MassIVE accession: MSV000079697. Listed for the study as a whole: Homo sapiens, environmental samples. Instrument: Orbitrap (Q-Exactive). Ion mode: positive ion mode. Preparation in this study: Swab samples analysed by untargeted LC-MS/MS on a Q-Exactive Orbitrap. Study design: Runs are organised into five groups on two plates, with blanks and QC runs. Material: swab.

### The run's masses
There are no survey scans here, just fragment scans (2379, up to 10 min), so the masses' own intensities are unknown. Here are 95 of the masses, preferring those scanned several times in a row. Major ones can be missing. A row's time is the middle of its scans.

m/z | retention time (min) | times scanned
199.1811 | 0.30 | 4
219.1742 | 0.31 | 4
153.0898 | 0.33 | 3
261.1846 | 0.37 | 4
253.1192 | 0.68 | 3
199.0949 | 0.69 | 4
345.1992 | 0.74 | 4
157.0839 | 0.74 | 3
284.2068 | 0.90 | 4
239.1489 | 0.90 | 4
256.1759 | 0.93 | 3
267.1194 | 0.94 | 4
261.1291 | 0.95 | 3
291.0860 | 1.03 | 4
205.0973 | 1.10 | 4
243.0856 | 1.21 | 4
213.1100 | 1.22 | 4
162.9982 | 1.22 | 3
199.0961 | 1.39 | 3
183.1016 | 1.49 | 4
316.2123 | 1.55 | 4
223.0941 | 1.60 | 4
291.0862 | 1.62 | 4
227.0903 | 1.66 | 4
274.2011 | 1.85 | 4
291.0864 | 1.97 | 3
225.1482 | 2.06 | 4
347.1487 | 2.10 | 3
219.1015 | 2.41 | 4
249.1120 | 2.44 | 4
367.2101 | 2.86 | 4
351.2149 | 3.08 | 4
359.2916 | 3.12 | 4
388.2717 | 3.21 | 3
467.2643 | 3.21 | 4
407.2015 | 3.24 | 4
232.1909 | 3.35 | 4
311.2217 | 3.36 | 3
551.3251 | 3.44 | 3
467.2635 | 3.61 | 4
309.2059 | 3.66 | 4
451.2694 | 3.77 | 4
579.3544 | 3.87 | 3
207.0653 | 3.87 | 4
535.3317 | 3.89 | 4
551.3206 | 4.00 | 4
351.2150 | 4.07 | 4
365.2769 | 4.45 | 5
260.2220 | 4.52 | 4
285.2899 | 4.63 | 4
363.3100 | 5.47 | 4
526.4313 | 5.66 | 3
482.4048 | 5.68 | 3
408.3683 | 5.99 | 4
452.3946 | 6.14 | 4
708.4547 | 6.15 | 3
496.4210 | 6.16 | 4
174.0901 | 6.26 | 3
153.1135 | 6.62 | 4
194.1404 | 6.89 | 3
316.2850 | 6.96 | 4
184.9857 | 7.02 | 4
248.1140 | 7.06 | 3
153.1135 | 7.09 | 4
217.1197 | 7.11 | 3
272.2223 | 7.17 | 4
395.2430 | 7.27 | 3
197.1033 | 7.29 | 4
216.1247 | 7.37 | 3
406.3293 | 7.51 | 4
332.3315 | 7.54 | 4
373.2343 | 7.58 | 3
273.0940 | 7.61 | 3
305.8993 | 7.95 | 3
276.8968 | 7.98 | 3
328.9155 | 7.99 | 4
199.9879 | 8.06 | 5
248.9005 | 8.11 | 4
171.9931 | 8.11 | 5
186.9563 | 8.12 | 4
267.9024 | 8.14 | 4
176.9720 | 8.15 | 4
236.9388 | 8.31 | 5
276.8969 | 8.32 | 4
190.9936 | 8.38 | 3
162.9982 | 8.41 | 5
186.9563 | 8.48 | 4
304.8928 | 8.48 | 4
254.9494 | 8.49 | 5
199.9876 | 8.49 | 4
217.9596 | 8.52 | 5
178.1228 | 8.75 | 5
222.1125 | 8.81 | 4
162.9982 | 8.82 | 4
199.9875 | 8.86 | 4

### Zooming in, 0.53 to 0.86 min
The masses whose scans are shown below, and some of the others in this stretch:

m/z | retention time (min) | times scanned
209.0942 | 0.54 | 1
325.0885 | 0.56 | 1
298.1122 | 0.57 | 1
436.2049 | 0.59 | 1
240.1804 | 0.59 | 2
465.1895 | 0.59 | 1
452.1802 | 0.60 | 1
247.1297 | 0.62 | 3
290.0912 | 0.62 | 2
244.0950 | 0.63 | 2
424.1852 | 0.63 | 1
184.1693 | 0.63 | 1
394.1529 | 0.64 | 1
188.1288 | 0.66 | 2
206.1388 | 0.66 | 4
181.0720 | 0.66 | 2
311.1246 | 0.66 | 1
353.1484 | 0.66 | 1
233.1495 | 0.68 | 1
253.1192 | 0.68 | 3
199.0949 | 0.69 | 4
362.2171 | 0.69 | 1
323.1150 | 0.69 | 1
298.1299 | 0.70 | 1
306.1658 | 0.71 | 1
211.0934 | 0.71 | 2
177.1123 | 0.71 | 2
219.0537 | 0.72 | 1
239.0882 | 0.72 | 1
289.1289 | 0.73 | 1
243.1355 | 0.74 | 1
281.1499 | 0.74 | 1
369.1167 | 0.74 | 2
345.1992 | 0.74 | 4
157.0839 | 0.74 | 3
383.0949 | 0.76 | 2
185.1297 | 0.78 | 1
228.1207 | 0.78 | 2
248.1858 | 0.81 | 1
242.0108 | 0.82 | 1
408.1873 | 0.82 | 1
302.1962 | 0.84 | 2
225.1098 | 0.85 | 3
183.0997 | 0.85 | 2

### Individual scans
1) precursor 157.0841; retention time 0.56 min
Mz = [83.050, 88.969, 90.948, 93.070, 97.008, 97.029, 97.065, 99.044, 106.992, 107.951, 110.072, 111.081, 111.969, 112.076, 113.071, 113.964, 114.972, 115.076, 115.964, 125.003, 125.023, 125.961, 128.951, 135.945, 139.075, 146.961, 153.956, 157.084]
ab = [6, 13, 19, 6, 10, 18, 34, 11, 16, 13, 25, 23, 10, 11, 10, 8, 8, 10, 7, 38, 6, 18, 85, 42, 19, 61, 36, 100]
Best ion formula, uncertain: C6H14NaO3+. This spectrum alone may not be enough to confirm it. Some main peaks are unassigned, so the spectrum may be mixed.

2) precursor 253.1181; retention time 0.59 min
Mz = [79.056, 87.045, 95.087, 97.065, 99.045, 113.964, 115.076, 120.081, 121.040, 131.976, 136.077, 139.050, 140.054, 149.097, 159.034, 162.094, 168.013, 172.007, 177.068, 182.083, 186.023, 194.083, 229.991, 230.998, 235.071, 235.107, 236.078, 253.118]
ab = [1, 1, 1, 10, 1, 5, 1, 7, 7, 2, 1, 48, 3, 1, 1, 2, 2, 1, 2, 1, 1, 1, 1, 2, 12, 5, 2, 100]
Likely formula C12H16N2O4 ([M+H]+, ion C12H17N2O4+).
Fragment ions:
253.118 C12H17N2O4+ (precursor)
235.107 C12H15N2O3+ (loss of H2O)
139.050 C6H7N2O2+
121.040 C6H5N2O+
120.081 C8H10N+
97.065 C6H9O+

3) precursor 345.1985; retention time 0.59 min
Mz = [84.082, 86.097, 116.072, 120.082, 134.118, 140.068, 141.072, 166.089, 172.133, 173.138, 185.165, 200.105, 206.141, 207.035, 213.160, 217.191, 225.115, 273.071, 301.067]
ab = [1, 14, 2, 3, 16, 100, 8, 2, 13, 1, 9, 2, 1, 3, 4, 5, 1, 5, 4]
Low-mass fragments fit 134.118 C6H16NO2+, 86.097 C5H12N+. No formula scored well. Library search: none.

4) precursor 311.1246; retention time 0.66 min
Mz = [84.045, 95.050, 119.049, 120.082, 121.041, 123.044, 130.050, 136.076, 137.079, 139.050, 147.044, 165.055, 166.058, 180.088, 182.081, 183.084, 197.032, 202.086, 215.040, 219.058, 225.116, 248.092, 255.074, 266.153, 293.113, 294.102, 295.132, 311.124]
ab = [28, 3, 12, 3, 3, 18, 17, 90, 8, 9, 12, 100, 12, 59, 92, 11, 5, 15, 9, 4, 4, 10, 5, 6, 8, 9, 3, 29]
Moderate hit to Glutamyltyrosine, NC(CCC(O)=NC(Cc1ccc(O)cc1)C(=O)O)C(=O)O; C14H18N2O6 as [M+H]+. The formula is firmer than the structure. Compound class: Carboxylic acids and derivatives.
Fragment ions:
311.124 C14H19N2O6+ (precursor)
248.092 C13H14NO4+ (loss of CH5NO2)
202.086 C12H12NO2+
182.081 C9H12NO3+
165.055 C9H9O3+
147.044 C9H7O2+
136.076 C8H10NO+
130.050 C5H8NO3+
123.044 C7H7O2+
119.049 C8H7O+
84.045 C4H6NO+

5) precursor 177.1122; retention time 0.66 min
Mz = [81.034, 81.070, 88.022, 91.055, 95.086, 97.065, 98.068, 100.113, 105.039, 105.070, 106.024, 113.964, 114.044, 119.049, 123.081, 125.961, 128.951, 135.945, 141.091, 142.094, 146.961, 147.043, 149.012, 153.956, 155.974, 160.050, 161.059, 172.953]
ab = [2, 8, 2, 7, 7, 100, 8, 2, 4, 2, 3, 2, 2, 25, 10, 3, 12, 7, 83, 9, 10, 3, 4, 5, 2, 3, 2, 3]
Likely formula C8H16O4 ([M+H]+, ion C8H17O4+).
Fragment ions:
141.091 C8H13O2+ (loss of 2 H2O)
123.081 C8H11O+ (loss of 3 H2O)
97.065 C6H9O+
95.086 C7H11+
91.055 C7H7+
81.070 C6H9+
Candidates for C8H16O4 [M+H]+, with the chance of each:
CC(O)C1(O)CCC(O)OC1C (in silico): 0.18
2,3-Dihydropyrenophorolic acid, CC(O)CCC(O)CCC(=O)O: 0.04
none of these: 0.78

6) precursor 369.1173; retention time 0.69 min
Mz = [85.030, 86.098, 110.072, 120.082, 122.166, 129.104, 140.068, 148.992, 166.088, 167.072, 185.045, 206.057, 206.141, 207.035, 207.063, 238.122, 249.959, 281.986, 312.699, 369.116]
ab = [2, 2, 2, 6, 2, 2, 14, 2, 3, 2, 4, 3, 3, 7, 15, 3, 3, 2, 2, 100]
Likely magnesium adduct ion: MgC14H22N4O4Cl+.

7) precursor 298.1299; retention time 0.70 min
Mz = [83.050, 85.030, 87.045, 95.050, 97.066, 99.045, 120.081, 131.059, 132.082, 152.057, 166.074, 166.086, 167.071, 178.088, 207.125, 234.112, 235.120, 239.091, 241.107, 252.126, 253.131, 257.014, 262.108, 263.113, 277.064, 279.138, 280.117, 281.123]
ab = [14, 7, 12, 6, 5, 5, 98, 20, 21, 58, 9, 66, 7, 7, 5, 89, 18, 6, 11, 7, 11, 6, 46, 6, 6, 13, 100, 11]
Likely formula C14H19NO6 ([M+H]+, ion C14H20NO6+). Class: Carboxylic acids and derivatives.
Fragment ions:
280.117 C14H18NO5+ (loss of H2O)
262.108 C14H16NO4+ (loss of 2 H2O)
253.131 C13H19NO4+•
241.107 C12H17O5+ (loss of C2H3NO)
239.091 C12H15O5+ (loss of C2H5NO)
235.120 C13H17NO3+•
234.112 C13H16NO3+ (loss of CH2O2 + H2O)
167.071 C9H11O3+
166.086 C9H12NO2+
120.081 C8H10N+
87.045 C4H7O2+

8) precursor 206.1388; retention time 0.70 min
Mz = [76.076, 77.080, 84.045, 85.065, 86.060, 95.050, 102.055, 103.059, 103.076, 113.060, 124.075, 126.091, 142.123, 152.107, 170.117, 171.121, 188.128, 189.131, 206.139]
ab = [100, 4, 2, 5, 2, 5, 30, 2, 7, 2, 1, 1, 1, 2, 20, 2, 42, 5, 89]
C9H19NO4, seen as [M+H]+. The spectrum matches Dexpanthenol, CC(C)(CO)C(O)C(=O)NCCCO (MSI level 2). Compound class: Lipids and lipid-like molecules > Fatty Acyls.
Fragment ions:
206.139 C9H20NO4+ (precursor)
188.128 C9H18NO3+ (loss of H2O)
170.117 C9H16NO2+ (loss of 2 H2O)
152.107 C9H14NO+ (loss of 3 H2O)
142.123 C8H16NO+ (loss of CH2O2 + H2O)
124.075 C7H10NO+
113.060 C6H9O2+
103.076 C5H11O2+
102.055 C4H8NO2+
95.050 C6H7O+
86.060 C4H8NO+
85.065 C5H9O+
84.045 C4H6NO+
76.076 C3H10NO+

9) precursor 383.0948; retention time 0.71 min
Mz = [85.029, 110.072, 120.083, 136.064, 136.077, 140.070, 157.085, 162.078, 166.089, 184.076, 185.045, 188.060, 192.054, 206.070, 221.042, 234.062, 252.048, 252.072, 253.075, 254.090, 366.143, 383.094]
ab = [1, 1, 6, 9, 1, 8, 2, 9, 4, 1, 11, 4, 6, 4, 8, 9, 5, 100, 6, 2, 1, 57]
Best ion formula, uncertain: C15H20NaO10+. Some main peaks are unassigned, so the spectrum may be mixed.

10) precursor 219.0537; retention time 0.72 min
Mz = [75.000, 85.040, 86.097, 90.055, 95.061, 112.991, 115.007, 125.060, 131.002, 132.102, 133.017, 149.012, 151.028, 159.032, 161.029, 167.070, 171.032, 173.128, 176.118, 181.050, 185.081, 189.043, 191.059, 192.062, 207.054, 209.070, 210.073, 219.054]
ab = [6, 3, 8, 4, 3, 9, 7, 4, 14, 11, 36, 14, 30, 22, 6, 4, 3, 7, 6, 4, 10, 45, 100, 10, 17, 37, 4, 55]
Likely iron adduct ion: FeC5H15N4O2+. A better scan would help confirm this.

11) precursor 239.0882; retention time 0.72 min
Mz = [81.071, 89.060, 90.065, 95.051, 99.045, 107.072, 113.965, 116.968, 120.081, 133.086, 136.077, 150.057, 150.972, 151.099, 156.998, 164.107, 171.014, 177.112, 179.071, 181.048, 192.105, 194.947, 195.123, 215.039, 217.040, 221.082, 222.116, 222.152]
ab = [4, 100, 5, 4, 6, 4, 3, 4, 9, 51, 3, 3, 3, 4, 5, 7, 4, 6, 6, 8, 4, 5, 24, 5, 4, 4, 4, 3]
Low-mass fragments fit 133.086 C6H13O3+, 99.045 C5H7O2+, 89.060 C4H9O2+. Commonly read as 133.086 (polyethylene glycol unit), 89.060 (polyethylene glycol unit), though other structures fit. No formula scored well. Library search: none.

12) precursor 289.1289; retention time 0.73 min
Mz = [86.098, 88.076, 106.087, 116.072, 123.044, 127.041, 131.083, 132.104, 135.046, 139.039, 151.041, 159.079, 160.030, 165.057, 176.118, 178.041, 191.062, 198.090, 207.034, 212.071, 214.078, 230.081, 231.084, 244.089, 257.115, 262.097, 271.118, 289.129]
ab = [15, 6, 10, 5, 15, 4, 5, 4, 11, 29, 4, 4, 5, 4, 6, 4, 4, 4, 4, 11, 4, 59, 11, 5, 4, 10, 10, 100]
Likely formula C14H16N4O3 ([M+H]+, ion C14H17N4O3+).
Fragment ions:
289.129 C14H17N4O3+ (precursor)
271.118 C14H15N4O2+ (loss of H2O)
230.081 C13H12NO3+ (loss of CH5N3)
212.071 C13H10NO2+ (loss of CH7N3O)
176.118 C10H14N3+
139.039 C7H7O3+
123.044 C7H7O2+
106.087 C4H12NO2+
88.076 C4H10NO+

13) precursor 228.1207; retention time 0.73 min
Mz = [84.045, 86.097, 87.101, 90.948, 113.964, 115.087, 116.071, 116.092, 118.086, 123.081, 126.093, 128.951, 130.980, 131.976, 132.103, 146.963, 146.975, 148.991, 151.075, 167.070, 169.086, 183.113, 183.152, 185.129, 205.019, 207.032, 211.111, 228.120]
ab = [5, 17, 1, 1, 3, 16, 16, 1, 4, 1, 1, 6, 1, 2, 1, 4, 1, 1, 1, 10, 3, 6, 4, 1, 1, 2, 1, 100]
Best ion formula, uncertain: C9H19NNaO4+. Another ion of the same compound would help confirm this.

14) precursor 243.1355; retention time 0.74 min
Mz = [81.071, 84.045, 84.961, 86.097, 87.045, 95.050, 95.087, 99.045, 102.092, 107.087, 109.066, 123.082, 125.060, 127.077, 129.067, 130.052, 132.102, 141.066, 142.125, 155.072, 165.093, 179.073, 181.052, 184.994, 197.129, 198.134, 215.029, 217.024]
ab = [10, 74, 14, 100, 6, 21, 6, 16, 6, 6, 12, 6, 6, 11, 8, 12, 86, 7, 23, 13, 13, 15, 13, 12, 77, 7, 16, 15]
Low-mass fragments fit 141.066 C6H9N2O2+, 132.102 C6H14NO2+, 125.060 C7H9O2+, 95.050 C6H7O+, 86.097 C5H12N+, 84.045 C4H6NO+. Commonly read as 86.097 (leucine or isoleucine immonium), 84.045 (glutamate or glutamine fragment), though other structures fit. No formula scored well. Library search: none.

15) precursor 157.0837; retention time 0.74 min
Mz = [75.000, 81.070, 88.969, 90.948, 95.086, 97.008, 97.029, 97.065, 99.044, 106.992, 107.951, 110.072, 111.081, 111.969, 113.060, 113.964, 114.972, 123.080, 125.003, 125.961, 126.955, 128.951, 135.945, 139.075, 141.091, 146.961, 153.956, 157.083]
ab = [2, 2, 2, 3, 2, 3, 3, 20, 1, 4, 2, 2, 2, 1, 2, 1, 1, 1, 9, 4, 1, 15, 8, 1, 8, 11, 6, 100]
Best ion formula, uncertain: C6H14NaO3+. This spectrum alone may not be enough to confirm it.

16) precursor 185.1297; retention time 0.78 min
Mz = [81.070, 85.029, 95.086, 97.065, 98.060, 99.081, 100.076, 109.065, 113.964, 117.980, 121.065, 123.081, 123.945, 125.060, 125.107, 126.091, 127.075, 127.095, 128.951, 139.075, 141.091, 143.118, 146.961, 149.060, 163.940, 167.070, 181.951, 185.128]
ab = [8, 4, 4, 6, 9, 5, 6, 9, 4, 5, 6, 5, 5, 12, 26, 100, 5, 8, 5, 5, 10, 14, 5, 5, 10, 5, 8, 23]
Likely formula C9H16N2O2 ([M+H]+, ion C9H17N2O2+).
Fragment ions:
185.128 C9H17N2O2+ (precursor)
143.118 C7H15N2O+ (loss of C2H2O)
141.091 C8H13O2+ (loss of CH4N2)
139.075 C8H11O2+ (loss of CH6N2)
127.075 C7H11O2+ (loss of C2H6N2)
126.091 C7H12NO+ (loss of C2H5NO)
125.107 C7H13N2+ (loss of C2H4O2)
125.060 C7H9O2+ (loss of C2H8N2)
123.081 C8H11O+ (loss of CH6N2O)
121.065 C8H9O+
109.065 C7H9O+ (loss of C2H8N2O)
100.076 C5H10NO+ (loss of C4H7NO)
99.081 C6H11O+ (loss of C3H6N2O)
98.060 C5H8NO+ (loss of C4H9NO)
97.065 C6H9O+ (loss of C3H8N2O)
95.086 C7H11+ (loss of C2H6N2O2)
81.070 C6H9+
Candidates for C9H16N2O2 [M+H]+, with the chance of each:
N-[3-(2-oxopyrrolidin-1-yl)propyl]acetamide, CC(=O)NCCCN1CCCC1=O: 0.47
none of these: 0.53

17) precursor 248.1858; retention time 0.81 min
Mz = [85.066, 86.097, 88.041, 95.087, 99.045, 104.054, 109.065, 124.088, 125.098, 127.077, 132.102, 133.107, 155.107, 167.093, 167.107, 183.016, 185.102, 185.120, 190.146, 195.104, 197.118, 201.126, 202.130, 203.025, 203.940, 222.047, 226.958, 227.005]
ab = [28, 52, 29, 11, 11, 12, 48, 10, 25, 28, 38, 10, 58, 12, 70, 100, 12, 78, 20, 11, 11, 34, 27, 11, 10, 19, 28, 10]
Best ion formula, uncertain: C12H26NO4+. A better scan would help confirm this. Some main peaks are unassigned, so the spectrum may be mixed.

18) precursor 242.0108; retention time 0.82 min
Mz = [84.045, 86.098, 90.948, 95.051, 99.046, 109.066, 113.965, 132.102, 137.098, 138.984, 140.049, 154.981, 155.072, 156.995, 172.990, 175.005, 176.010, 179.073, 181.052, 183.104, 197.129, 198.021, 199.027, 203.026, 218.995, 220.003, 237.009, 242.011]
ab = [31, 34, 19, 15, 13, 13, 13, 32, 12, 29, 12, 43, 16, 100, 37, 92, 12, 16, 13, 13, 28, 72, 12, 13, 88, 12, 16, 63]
Likely iron adduct ion: FeC8H12NO4+.

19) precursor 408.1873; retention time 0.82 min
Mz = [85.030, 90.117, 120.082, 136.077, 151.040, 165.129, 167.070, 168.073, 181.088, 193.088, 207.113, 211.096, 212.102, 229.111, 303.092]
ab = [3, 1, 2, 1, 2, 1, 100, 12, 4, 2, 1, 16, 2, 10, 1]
Tentatively COc1cc(CC(O)CO)cc(OC)c1OC1OC(CO)C(O)C(O)C1O or a related isomer (C17H26O10, [M+NH4]+).
Fragment ions:
229.111 C14H15NO2+•
211.096 C11H15O4+
167.070 C9H11O3+

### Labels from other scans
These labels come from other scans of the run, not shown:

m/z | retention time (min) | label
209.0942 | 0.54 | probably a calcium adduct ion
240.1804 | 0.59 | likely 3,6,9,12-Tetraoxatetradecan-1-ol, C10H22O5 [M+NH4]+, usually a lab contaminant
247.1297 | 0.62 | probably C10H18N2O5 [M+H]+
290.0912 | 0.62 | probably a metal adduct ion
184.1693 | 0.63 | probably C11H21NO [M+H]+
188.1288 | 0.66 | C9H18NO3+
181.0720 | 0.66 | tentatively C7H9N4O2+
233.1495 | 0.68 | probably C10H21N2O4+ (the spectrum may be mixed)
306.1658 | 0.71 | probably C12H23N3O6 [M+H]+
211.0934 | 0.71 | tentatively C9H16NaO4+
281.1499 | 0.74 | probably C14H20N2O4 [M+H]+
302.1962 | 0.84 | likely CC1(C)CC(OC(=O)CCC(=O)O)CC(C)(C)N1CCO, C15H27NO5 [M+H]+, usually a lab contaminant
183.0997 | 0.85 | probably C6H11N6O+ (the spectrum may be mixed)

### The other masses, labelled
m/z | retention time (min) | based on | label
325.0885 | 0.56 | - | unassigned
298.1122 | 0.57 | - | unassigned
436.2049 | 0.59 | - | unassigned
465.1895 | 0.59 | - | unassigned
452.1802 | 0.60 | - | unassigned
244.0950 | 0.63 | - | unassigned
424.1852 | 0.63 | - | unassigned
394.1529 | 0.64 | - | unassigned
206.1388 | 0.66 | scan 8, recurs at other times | putatively Dexpanthenol, C9H19NO4 [M+H]+ (perhaps background, or a peak's tail)
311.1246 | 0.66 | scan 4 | tentatively Glutamyltyrosine or an isomer, C14H18N2O6 [M+H]+
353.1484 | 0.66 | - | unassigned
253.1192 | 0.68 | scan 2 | probably C12H16N2O4 [M+H]+
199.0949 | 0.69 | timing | probably [M+Na]+ of the molecule that gives 177.1123 (C8H16O4)
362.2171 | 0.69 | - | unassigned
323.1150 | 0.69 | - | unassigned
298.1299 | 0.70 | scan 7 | probably C14H19NO6 [M+H]+
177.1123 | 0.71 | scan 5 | probably C8H16O4 [M+H]+
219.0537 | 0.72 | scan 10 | probably an iron adduct ion
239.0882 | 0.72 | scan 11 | unassigned
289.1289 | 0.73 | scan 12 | probably C14H16N4O3 [M+H]+
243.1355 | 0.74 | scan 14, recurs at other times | unassigned (perhaps background, or a peak's tail)
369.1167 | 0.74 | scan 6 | probably a magnesium adduct ion
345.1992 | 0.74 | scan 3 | unassigned
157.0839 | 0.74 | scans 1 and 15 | tentatively C6H14NaO3+ (the spectrum may be mixed)
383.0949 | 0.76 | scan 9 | tentatively C15H20NaO10+ (the spectrum may be mixed)
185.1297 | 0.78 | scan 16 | probably C9H16N2O2 [M+H]+
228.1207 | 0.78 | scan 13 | tentatively C9H19NNaO4+
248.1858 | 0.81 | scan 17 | tentatively C12H26NO4+ (the spectrum may be mixed)
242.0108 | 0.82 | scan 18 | probably an iron adduct ion
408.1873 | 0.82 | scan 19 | tentatively COc1cc(CC(O)CO)cc(OC)c1OC1OC(CO)C(O)C(O)C1O or an isomer, C17H26O10 [M+NH4]+
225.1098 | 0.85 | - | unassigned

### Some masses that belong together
- At 0.71 min, 2 masses probably come from one molecule, C8H16O4: 177.1123 [M+H]+ and 199.0949 [M+Na]+.